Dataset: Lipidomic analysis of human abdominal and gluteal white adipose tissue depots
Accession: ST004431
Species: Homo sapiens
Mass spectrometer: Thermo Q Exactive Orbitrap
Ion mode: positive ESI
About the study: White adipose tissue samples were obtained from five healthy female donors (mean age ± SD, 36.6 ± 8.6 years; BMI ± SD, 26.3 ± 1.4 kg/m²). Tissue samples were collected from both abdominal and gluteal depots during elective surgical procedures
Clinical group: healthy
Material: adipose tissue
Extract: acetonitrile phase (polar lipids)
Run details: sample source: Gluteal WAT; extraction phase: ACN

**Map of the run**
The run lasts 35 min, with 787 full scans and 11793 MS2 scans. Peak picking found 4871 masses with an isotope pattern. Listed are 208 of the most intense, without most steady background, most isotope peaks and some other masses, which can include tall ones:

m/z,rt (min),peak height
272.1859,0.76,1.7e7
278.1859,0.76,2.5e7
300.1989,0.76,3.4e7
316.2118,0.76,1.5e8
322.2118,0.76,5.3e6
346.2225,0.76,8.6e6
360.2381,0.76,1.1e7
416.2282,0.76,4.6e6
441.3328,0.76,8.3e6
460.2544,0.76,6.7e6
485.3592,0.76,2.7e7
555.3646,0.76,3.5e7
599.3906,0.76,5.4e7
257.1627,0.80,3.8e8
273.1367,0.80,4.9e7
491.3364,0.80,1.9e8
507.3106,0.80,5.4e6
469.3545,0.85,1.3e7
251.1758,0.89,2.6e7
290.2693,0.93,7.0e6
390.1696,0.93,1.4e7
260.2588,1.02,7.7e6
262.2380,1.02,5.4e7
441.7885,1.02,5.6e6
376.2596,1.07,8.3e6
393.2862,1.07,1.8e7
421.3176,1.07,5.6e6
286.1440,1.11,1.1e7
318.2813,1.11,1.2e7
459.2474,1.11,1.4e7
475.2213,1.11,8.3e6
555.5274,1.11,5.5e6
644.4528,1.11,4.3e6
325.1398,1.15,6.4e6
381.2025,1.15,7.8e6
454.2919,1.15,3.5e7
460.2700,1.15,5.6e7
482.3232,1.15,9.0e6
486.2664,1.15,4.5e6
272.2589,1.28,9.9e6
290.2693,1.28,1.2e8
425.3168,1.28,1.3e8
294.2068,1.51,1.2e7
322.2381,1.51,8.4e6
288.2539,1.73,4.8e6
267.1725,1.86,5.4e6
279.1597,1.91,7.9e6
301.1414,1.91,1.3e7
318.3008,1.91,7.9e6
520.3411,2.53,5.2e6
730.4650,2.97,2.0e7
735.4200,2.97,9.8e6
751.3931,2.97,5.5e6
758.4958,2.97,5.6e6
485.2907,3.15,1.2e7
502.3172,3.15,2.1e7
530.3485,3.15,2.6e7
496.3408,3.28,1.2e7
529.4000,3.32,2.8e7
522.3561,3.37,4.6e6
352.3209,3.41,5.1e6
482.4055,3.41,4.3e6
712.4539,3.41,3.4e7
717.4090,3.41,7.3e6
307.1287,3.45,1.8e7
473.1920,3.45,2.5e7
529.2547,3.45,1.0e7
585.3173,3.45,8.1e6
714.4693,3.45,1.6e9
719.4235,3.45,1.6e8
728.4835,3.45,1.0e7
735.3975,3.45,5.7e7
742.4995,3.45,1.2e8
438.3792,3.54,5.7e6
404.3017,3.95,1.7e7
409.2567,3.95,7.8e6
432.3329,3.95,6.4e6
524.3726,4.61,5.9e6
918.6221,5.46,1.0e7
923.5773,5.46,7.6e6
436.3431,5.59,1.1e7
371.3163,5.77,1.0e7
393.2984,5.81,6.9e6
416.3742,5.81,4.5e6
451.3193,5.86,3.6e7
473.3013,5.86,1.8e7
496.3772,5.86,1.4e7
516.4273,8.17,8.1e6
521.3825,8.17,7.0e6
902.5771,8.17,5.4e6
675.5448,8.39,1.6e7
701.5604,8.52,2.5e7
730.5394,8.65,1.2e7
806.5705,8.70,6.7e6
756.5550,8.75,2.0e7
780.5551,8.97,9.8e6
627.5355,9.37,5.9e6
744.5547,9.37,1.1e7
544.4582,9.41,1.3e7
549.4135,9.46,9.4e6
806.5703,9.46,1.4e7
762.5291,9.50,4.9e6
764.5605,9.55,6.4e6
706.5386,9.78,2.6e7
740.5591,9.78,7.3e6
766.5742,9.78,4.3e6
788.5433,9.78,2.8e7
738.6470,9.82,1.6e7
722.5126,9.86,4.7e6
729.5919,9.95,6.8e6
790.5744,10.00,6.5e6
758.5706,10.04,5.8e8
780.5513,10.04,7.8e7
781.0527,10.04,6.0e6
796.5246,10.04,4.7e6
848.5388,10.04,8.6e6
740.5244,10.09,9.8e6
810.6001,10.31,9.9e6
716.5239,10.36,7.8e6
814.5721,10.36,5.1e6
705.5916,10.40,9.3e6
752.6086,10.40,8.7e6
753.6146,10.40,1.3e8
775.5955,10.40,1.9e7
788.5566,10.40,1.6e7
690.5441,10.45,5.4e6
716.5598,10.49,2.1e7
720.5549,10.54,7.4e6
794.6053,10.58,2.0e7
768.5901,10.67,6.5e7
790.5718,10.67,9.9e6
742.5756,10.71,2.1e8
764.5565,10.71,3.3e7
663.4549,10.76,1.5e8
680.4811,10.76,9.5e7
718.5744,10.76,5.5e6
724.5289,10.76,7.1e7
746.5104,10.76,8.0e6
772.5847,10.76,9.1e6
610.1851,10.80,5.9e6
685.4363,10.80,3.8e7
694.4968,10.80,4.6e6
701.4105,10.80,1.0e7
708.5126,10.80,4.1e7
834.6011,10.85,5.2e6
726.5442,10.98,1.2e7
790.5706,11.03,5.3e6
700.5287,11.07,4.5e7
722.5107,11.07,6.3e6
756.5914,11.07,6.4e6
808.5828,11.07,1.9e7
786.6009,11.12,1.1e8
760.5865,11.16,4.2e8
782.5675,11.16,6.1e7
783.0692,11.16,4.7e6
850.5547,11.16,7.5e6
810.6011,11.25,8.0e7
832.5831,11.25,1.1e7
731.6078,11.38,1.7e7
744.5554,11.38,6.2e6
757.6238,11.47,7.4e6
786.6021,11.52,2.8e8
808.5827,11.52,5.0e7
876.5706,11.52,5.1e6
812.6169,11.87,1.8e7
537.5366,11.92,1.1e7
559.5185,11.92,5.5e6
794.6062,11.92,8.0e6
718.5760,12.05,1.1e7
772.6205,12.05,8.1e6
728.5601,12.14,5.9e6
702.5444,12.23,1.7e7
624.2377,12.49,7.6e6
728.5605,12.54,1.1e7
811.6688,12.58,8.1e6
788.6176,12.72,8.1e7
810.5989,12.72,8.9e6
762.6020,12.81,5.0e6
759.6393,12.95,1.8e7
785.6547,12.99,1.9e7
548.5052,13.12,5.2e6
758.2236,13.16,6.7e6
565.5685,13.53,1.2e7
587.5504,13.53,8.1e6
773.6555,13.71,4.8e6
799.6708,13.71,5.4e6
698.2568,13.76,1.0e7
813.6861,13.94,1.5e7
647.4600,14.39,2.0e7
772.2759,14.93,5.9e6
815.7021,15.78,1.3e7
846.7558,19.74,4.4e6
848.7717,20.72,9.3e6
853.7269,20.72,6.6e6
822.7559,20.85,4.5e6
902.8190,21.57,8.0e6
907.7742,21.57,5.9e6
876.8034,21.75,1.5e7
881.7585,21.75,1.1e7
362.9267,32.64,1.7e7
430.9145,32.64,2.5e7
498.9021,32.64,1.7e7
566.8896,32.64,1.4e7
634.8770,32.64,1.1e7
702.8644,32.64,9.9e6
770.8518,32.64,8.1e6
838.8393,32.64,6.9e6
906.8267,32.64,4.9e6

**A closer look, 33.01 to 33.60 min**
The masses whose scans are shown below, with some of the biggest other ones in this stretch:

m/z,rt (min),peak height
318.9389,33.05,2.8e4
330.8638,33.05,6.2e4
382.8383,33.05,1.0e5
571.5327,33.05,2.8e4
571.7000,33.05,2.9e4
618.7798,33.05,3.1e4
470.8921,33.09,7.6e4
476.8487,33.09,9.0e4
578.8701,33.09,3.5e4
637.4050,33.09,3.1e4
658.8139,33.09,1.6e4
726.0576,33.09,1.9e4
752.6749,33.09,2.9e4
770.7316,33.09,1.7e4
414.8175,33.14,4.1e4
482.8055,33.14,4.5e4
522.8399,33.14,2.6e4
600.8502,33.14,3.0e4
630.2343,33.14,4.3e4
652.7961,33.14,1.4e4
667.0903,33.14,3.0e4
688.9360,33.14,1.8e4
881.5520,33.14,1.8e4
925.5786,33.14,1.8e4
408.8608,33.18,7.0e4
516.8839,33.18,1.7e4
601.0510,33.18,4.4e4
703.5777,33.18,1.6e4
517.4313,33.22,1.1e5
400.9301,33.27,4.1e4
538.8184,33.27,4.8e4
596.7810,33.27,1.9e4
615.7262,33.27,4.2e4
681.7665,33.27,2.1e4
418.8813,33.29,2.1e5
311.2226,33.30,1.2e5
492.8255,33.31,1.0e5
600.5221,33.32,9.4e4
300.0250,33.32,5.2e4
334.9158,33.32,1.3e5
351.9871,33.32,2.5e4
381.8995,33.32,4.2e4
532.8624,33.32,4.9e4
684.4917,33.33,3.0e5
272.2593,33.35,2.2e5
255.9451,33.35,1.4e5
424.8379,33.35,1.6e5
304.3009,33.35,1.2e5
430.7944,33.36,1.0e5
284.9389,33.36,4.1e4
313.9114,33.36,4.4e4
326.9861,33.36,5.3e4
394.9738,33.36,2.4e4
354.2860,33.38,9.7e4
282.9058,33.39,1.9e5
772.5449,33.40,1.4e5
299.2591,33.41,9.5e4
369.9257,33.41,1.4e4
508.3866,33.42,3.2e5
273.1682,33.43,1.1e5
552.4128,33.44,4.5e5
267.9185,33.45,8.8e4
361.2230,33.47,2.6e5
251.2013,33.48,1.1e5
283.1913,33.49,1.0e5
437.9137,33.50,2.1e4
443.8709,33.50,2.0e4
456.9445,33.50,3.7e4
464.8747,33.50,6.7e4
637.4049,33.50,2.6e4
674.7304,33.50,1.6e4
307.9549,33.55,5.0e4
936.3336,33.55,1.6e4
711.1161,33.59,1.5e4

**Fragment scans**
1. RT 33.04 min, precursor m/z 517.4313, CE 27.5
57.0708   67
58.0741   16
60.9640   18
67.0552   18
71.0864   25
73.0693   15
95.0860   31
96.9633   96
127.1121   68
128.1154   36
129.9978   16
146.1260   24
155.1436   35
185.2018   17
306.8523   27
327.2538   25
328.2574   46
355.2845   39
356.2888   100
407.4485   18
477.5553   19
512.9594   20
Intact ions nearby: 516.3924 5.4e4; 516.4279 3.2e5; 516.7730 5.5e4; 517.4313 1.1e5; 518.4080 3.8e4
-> Composition C29H58NO6+; not identified further. What was isolated is the M+1 isotope of that ion.

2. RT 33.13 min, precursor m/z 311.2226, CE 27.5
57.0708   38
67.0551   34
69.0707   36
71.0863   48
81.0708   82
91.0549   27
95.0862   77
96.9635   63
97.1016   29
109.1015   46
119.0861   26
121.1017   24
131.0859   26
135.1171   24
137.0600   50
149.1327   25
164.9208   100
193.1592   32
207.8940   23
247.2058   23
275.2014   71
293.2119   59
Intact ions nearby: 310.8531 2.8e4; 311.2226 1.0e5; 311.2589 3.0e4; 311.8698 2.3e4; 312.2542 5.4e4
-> Composition C18H31O4+; not identified further. (p = 1.00) The spectrum may be mixed.
Peaks: m/z 57.0708 C4H9+; m/z 67.0551 C5H7+; m/z 69.0707 C5H9+; m/z 71.0863 C5H11+; m/z 81.0708 C6H9+; m/z 91.0549 C7H7+; m/z 95.0862 C7H11+; m/z 97.1016 C7H13+; m/z 109.1015 C8H13+; m/z 119.0861 C9H11+; m/z 121.1017 C9H13+; m/z 131.0859 C10H11+; m/z 135.1171 C10H15+; m/z 137.0600 C8H9O2+; m/z 149.1327 C11H17+; m/z 193.1592 C13H21O+; m/z 247.2058 C17H27O+ (CH2O2 + H2O lost); m/z 275.2014 C18H27O2+ (2 H2O lost); m/z 293.2119 C18H29O3+ (H2O lost)

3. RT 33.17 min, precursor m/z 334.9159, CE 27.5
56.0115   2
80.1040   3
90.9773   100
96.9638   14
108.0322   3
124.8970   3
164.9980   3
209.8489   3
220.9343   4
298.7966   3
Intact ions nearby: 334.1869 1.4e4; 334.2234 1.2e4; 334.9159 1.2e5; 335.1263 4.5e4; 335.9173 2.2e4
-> Likely inorganic or metal-containing ion. (p = 0.80)

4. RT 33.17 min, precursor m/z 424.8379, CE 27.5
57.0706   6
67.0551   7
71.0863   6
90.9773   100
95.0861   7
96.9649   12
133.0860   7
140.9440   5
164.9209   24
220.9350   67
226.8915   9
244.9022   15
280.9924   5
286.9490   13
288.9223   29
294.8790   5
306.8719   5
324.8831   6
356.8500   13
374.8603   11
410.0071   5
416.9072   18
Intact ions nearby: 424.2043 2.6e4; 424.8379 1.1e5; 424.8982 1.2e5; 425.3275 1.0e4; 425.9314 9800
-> Likely inorganic or metal-containing ion. (p = 0.80) The spectrum may be mixed.

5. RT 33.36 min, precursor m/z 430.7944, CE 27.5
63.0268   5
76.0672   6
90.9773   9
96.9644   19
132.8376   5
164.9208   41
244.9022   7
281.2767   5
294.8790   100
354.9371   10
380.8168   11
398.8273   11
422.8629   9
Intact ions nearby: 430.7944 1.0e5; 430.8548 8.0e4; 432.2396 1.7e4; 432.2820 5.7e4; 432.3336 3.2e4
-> Likely inorganic or metal-containing ion. (p = 0.80) The spectrum may be mixed.

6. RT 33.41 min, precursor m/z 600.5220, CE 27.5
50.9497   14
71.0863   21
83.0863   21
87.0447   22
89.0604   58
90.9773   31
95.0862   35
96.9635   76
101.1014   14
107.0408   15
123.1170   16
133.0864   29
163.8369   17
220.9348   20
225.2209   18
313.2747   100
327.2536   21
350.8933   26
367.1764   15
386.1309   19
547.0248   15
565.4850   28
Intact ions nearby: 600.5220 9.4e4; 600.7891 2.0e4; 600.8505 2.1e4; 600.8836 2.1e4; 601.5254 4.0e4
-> Best ion formula, uncertain: C35H70NO6+.
Peaks: m/z 71.0863 C5H11+; m/z 83.0863 C6H11+; m/z 87.0447 C4H7O2+; m/z 95.0862 C7H11+; m/z 123.1170 C9H15+; m/z 313.2747 C19H37O3+; m/z 327.2536 C19H35O4+; m/z 565.4850 C35H65O5+ (H2O + NH3 lost)

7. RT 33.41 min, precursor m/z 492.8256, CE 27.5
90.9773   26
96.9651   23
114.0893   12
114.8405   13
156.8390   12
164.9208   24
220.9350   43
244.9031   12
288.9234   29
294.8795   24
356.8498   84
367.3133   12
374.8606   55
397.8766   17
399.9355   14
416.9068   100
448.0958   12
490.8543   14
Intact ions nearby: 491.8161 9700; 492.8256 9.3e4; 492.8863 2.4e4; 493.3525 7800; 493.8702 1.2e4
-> Likely inorganic or metal-containing ion. (p = 0.80)

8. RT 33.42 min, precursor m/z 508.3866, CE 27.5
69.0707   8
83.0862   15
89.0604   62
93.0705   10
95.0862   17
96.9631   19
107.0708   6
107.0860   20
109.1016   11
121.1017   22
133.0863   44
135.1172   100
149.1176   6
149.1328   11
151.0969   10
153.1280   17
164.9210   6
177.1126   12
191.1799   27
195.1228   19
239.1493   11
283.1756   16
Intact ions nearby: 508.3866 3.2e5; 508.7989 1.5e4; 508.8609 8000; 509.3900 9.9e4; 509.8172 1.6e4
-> C26H54NO8+; most likely C26H50O8 as [M+NH4]+. No structure assigned. (p = 0.77).
Peaks: m/z 69.0707 C5H9+; m/z 83.0862 C6H11+; m/z 89.0604 C4H9O2+; m/z 93.0705 C7H9+; m/z 95.0862 C7H11+; m/z 107.0708 C4H11O3+; m/z 107.0860 C8H11+; m/z 109.1016 C8H13+; m/z 121.1017 C9H13+; m/z 133.0863 C6H13O3+; m/z 135.1172 C10H15+; m/z 149.1176 C7H17O3+; m/z 149.1328 C11H17+; m/z 151.0969 C6H15O4+; m/z 153.1280 C10H17O+; m/z 177.1126 C8H17O4+; m/z 191.1799 C14H23+; m/z 195.1228 C8H19O5+; m/z 239.1493 C10H23O6+; m/z 283.1756 C12H27O7+

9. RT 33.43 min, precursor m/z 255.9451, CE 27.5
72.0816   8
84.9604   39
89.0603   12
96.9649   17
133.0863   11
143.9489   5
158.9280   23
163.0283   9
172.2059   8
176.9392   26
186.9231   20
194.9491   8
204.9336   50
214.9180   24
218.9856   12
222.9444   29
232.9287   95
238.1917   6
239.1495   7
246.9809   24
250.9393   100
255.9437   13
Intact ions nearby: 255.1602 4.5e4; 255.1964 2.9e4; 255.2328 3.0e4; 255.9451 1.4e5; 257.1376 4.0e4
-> Likely inorganic or metal-containing ion. (p = 0.80)

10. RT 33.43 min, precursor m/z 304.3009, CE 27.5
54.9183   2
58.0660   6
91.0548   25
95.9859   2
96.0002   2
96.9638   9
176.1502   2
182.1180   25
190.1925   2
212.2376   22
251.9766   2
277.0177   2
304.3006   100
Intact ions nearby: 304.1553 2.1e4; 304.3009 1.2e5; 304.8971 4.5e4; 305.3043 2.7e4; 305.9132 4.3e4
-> Best ion formula, uncertain: C21H38N+. This spectrum alone may not be enough to confirm it. (p = 0.84).
Peaks: m/z 58.0660 C3H8N+; m/z 91.0548 C7H7+; m/z 212.2376 C14H30N+ (C7H8 lost); m/z 304.3006 C21H38N+ precursor

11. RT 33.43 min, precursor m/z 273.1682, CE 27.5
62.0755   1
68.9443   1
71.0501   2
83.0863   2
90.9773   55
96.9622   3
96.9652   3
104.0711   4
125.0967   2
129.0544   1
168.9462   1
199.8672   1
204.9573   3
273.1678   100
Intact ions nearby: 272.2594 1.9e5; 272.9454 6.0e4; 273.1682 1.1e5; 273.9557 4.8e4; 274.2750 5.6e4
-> Composition C12H26NaO5+; not identified further. Another ion of the same compound would help confirm this. The spectrum may be mixed.

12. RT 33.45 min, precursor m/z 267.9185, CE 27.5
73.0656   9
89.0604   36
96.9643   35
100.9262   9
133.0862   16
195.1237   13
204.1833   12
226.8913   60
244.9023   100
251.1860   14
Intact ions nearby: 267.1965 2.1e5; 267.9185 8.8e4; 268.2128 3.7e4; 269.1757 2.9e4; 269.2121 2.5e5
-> No confident match or formula. The spectrum may be mixed.

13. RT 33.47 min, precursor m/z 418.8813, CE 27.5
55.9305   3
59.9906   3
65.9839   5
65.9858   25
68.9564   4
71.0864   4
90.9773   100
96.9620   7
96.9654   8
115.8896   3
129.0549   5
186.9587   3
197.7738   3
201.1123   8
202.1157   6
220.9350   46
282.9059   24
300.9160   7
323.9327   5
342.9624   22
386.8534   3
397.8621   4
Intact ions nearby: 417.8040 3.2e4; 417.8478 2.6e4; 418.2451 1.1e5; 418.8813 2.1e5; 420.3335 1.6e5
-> Likely inorganic or metal-containing ion. (p = 0.80)

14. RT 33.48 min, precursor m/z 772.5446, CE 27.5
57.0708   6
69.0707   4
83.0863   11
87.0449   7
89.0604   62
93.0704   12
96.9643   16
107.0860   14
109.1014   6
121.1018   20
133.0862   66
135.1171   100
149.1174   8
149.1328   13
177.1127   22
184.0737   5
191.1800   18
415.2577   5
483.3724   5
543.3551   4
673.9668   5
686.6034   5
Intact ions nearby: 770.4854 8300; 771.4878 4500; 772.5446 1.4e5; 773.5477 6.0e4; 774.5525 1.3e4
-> Best ion formula, uncertain: C38H78NO14+. This spectrum alone may not be enough to confirm it. (p = 0.78).
Peaks: m/z 57.0708 C4H9+; m/z 69.0707 C5H9+; m/z 83.0863 C6H11+; m/z 87.0449 C4H7O2+; m/z 89.0604 C4H9O2+; m/z 93.0704 C7H9+; m/z 107.0860 C8H11+; m/z 109.1014 C8H13+; m/z 121.1018 C9H13+; m/z 133.0862 C6H13O3+; m/z 135.1171 C10H15+; m/z 149.1174 C7H17O3+; m/z 149.1328 C11H17+; m/z 177.1127 C8H17O4+; m/z 191.1800 C14H23+

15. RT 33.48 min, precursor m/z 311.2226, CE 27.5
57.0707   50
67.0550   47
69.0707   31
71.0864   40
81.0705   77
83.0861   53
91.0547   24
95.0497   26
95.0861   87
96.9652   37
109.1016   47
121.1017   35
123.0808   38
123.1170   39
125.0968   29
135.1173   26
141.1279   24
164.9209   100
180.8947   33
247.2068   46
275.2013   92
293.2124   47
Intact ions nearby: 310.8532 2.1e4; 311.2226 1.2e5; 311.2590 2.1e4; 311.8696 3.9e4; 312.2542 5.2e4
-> Composition C18H31O4+; not identified further. (p = 1.00).
Peaks: m/z 57.0707 C4H9+; m/z 67.0550 C5H7+; m/z 69.0707 C5H9+; m/z 71.0864 C5H11+; m/z 81.0705 C6H9+; m/z 83.0861 C6H11+; m/z 91.0547 C7H7+; m/z 95.0497 C6H7O+; m/z 95.0861 C7H11+; m/z 109.1016 C8H13+; m/z 121.1017 C9H13+; m/z 123.0808 C8H11O+; m/z 123.1170 C9H15+; m/z 125.0968 C8H13O+; m/z 135.1173 C10H15+; m/z 141.1279 C9H17O+; m/z 247.2068 C17H27O+ (CH2O2 + H2O lost); m/z 275.2013 C18H27O2+ (2 H2O lost); m/z 293.2124 C18H29O3+ (H2O lost)

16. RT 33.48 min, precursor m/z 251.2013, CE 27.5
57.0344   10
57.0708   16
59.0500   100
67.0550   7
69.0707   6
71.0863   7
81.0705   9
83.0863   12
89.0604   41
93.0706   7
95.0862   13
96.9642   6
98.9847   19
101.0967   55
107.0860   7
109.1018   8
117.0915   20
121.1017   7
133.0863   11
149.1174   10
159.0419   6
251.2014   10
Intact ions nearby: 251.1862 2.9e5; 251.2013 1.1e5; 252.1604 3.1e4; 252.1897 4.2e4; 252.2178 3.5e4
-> C16H27O2+; most likely C16H26O2 as [M+H]+. No structure assigned. (p = 0.78) The spectrum may be mixed.
Peaks: m/z 57.0344 C3H5O+; m/z 57.0708 C4H9+; m/z 59.0500 C3H7O+; m/z 67.0550 C5H7+; m/z 69.0707 C5H9+; m/z 71.0863 C5H11+; m/z 81.0705 C6H9+; m/z 83.0863 C6H11+; m/z 93.0706 C7H9+; m/z 95.0862 C7H11+; m/z 101.0967 C6H13O+; m/z 107.0860 C8H11+; m/z 109.1018 C8H13+; m/z 117.0915 C6H13O2+; m/z 121.1017 C9H13+; m/z 251.2014 C16H27O2+ precursor

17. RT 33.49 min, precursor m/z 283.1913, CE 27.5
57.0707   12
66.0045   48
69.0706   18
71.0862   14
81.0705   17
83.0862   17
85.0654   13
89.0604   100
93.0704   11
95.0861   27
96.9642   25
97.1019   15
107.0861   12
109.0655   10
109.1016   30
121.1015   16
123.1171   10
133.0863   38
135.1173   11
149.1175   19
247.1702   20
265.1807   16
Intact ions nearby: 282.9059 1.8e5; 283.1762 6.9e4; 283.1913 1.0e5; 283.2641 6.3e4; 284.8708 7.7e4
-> Best ion formula, uncertain: C16H27O4+. (p = 0.84) The spectrum may be mixed.
Peaks: m/z 57.0707 C4H9+; m/z 69.0706 C5H9+; m/z 71.0862 C5H11+; m/z 81.0705 C6H9+; m/z 83.0862 C6H11+; m/z 85.0654 C5H9O+; m/z 93.0704 C7H9+; m/z 95.0861 C7H11+; m/z 97.1019 C7H13+; m/z 107.0861 C8H11+; m/z 109.0655 C7H9O+; m/z 109.1016 C8H13+; m/z 121.1015 C9H13+; m/z 123.1171 C9H15+; m/z 135.1173 C10H15+; m/z 149.1175 C7H17O3+; m/z 247.1702 C16H23O2+ (2 H2O lost); m/z 265.1807 C16H25O3+ (H2O lost)

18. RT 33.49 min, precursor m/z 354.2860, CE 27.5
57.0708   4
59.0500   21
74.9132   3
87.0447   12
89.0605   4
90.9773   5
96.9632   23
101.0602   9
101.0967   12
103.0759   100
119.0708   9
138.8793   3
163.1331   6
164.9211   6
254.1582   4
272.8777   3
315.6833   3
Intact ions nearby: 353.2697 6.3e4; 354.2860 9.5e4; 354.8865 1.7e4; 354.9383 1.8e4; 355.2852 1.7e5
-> C17H40NO6+; most likely C17H36O6 as [M+NH4]+. No structure assigned. A better scan would help confirm this. (p = 0.88).
Peaks: m/z 57.0708 C4H9+; m/z 59.0500 C3H7O+; m/z 87.0447 C4H7O2+; m/z 89.0605 C4H9O2+; m/z 101.0602 C5H9O2+; m/z 101.0967 C6H13O+; m/z 103.0759 C5H11O2+; m/z 119.0708 C5H11O3+; m/z 163.1331 C8H19O3+
Chance of each structure for C17H36O6 [M+NH4]+: CCCCOCCOCCOCOCCOCCOCCCC, p=0.38; none of these, p=0.62

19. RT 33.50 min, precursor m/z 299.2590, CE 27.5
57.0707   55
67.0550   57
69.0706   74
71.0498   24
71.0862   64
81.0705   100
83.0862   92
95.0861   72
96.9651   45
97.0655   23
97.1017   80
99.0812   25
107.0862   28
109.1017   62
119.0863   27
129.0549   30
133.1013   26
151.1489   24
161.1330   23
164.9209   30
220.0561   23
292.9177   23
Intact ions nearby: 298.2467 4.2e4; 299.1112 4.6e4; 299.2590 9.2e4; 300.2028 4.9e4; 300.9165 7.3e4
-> Likely the lipid FA 18:1;O (C18H34O3, [M+H]+). (p = 0.80) The spectrum may be mixed.
Peaks: m/z 57.0707 C4H9+; m/z 67.0550 C5H7+; m/z 69.0706 C5H9+; m/z 71.0498 C4H7O+; m/z 71.0862 C5H11+; m/z 81.0705 C6H9+; m/z 83.0862 C6H11+; m/z 95.0861 C7H11+; m/z 97.0655 C6H9O+; m/z 97.1017 C7H13+; m/z 99.0812 C6H11O+; m/z 107.0862 C8H11+; m/z 109.1017 C8H13+; m/z 119.0863 C9H11+; m/z 129.0549 C6H9O3+; m/z 133.1013 C10H13+; m/z 151.1489 C11H19+; m/z 161.1330 C12H17+

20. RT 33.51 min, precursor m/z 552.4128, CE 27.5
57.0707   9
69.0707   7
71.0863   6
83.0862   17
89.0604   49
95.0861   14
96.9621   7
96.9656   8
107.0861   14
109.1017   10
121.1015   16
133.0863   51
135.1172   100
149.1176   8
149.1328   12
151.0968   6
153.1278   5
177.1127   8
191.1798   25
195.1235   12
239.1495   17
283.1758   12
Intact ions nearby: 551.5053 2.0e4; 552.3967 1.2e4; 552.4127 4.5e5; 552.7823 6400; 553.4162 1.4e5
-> Best ion formula, uncertain: C28H58NO9+. (p = 0.64).
Peaks: m/z 57.0707 C4H9+; m/z 69.0707 C5H9+; m/z 71.0863 C5H11+; m/z 83.0862 C6H11+; m/z 89.0604 C4H9O2+; m/z 95.0861 C7H11+; m/z 107.0861 C8H11+; m/z 109.1017 C8H13+; m/z 121.1015 C9H13+; m/z 133.0863 C6H13O3+; m/z 135.1172 C10H15+; m/z 149.1176 C7H17O3+; m/z 149.1328 C11H17+; m/z 151.0968 C6H15O4+; m/z 153.1278 C10H17O+; m/z 177.1127 C8H17O4+; m/z 191.1798 C14H23+; m/z 195.1235 C8H19O5+; m/z 239.1495 C10H23O6+; m/z 283.1758 C12H27O7+

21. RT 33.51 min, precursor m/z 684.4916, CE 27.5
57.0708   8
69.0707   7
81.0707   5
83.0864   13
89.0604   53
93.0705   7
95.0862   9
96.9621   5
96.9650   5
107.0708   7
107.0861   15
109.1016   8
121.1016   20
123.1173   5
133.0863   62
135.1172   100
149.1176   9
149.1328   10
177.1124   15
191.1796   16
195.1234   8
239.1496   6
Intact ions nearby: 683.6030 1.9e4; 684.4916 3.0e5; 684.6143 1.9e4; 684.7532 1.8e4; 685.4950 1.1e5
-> Best ion formula, uncertain: C34H70NO12+. (p = 0.70).
Peaks: m/z 57.0708 C4H9+; m/z 69.0707 C5H9+; m/z 81.0707 C6H9+; m/z 83.0864 C6H11+; m/z 89.0604 C4H9O2+; m/z 93.0705 C7H9+; m/z 95.0862 C7H11+; m/z 107.0708 C4H11O3+; m/z 107.0861 C8H11+; m/z 109.1016 C8H13+; m/z 121.1016 C9H13+; m/z 123.1173 C9H15+; m/z 133.0863 C6H13O3+; m/z 135.1172 C10H15+; m/z 149.1176 C7H17O3+; m/z 149.1328 C11H17+; m/z 177.1124 C8H17O4+; m/z 191.1796 C14H23+; m/z 195.1234 C8H19O5+; m/z 239.1496 C10H23O6+
Chance of each structure for C34H66O12 [M+NH4]+: CC(C)CC(C)(C#CC(C)(CC(C)C)OCCOCCOCCOCCOCCO)OCCOCCOCCOCCOCCO, p=0.21; none of these, p=0.79

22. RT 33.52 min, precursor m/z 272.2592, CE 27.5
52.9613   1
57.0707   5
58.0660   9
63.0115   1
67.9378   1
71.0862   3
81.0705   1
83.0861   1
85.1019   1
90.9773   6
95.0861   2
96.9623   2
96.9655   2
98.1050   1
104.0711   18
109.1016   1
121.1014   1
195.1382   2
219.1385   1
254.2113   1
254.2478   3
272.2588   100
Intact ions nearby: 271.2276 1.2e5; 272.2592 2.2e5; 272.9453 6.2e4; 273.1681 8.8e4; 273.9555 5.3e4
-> Tentatively 2-(Dodecyldimethylammonio)acetate, CCCCCCCCCCCC[N+](C)(C)CC(=O)[O-] or a related isomer (C16H33NO2, [M+H]+). (p = 0.66). Class: Carboxylic acids and derivatives.
Peaks: m/z 57.0707 C4H9+; m/z 58.0660 C3H8N+; m/z 71.0862 C5H11+; m/z 81.0705 C6H9+; m/z 83.0861 C6H11+; m/z 85.1019 C6H13+; m/z 95.0861 C7H11+; m/z 104.0711 C4H10NO2+; m/z 109.1016 C8H13+; m/z 121.1014 C9H13+; m/z 272.2588 C16H34NO2+ precursor

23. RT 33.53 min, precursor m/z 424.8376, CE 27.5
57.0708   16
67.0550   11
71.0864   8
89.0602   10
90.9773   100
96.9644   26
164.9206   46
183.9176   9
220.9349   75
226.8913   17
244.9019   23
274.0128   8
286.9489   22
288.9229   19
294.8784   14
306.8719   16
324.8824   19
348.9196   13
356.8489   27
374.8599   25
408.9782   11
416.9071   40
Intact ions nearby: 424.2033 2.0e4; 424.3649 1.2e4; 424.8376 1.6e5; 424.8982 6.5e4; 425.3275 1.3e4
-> Likely inorganic or metal-containing ion. (p = 0.80)

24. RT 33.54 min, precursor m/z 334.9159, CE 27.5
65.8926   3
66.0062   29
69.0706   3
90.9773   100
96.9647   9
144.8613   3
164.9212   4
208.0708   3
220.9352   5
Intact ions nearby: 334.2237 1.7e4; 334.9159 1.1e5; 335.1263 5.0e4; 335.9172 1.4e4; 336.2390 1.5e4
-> Likely inorganic or metal-containing ion. (p = 0.80)

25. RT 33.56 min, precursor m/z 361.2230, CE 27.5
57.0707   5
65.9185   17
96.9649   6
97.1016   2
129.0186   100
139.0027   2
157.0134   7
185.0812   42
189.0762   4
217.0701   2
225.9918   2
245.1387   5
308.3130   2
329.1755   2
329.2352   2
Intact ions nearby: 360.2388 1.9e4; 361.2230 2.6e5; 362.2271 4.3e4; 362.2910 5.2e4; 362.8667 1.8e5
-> [M+H]+ of C18H32O7, probably Tributyl citrate, CCCCOC(=O)CC(O)(CC(=O)OCCCC)C(=O)OCCCC. (p = 0.82).
Peaks: m/z 57.0707 C4H9+ (piece *CCCC); m/z 129.0186 C5H5O4+; m/z 157.0134 C6H5O5+; m/z 185.0812 C9H13O4+; m/z 245.1387 C12H21O5+ (piece *C(O)(CC(=O)OCCCC)C(=O)OCCCC)
Chance of each structure for C18H32O7 [M+H]+: Tributyl citrate, CCCCOC(=O)CC(O)(CC(=O)OCCCC)C(=O)OCCCC, p=0.82; tris(2-methylpropyl) 2-hydroxypropane-1,2,3-tricarboxylate, CC(C)COC(=O)CC(O)(CC(=O)OCC(C)C)C(=O)OCC(C)C, p=0.05; none of these, p=0.13

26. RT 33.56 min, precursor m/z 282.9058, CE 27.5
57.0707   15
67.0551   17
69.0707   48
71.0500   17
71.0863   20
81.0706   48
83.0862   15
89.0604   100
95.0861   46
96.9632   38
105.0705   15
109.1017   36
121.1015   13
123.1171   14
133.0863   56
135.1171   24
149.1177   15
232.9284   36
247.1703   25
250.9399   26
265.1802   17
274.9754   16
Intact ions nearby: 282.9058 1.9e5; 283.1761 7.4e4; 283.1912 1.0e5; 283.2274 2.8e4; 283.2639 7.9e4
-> Fragments with one fitting formula: 81.0706 C6H9+, 71.0863 C5H11+, 71.0500 C4H7O+. The spectrum may be mixed.

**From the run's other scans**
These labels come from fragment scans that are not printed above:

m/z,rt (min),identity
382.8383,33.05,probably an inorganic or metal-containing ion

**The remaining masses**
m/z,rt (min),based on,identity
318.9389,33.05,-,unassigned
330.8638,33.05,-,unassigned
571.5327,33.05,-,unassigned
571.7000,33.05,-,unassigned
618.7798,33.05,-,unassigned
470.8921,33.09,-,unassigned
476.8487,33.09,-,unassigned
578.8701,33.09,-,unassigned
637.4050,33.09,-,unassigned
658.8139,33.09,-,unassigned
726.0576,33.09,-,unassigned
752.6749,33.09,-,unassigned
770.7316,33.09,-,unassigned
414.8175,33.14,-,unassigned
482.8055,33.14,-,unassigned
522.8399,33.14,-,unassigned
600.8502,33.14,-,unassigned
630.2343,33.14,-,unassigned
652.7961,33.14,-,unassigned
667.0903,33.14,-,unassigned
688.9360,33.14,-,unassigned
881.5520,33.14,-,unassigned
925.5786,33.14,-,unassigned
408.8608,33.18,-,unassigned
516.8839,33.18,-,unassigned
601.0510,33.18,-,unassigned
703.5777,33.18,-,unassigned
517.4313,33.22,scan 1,perhaps an isotope peak of C29H58NO6+
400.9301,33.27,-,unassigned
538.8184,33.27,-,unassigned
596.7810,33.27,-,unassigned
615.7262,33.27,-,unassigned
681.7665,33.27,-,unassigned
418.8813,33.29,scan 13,probably an inorganic or metal-containing ion
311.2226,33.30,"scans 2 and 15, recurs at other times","C18H31O4+ (the spectrum may be mixed) (perhaps background, or a peak's tail)"
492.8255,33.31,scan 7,probably an inorganic or metal-containing ion
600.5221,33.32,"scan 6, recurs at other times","tentatively C35H70NO6+ (perhaps background, or a peak's tail)"
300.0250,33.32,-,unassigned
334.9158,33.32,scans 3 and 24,probably an inorganic or metal-containing ion
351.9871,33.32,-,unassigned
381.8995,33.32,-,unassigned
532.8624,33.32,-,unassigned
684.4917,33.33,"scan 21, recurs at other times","tentatively C34H70NO12+ (perhaps background, or a peak's tail)"
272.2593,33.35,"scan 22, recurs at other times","tentatively 2-(Dodecyldimethylammonio)acetate or an isomer, C16H33NO2 [M+H]+, usually a lab contaminant (perhaps background, or a peak's tail)"
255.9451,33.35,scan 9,probably an inorganic or metal-containing ion
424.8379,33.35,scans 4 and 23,probably an inorganic or metal-containing ion
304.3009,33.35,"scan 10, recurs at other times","tentatively C21H38N+ (perhaps background, or a peak's tail)"
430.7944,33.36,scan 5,probably an inorganic or metal-containing ion
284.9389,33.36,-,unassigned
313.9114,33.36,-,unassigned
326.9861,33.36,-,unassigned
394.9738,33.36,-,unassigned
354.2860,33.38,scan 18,probably C17H36O6 [M+NH4]+
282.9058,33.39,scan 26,unassigned
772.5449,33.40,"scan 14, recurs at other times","tentatively C38H78NO14+ (perhaps background, or a peak's tail)"
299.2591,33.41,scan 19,"likely FA 18:1;O, C18H34O3 [M+H]+ (the spectrum may be mixed)"
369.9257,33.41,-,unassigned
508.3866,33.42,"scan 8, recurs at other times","probably C26H50O8 [M+NH4]+ (perhaps background, or a peak's tail)"
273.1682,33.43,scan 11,probably C12H26NaO5+ (the spectrum may be mixed)
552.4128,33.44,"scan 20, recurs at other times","tentatively C28H58NO9+ (perhaps background, or a peak's tail)"
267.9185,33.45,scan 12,unassigned
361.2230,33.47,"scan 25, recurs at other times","likely Tributyl citrate, C18H32O7 [M+H]+, usually a lab contaminant (perhaps background, or a peak's tail)"
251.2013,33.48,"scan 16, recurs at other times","probably C16H26O2 [M+H]+ (the spectrum may be mixed) (perhaps background, or a peak's tail)"
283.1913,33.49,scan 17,tentatively C16H27O4+ (the spectrum may be mixed)
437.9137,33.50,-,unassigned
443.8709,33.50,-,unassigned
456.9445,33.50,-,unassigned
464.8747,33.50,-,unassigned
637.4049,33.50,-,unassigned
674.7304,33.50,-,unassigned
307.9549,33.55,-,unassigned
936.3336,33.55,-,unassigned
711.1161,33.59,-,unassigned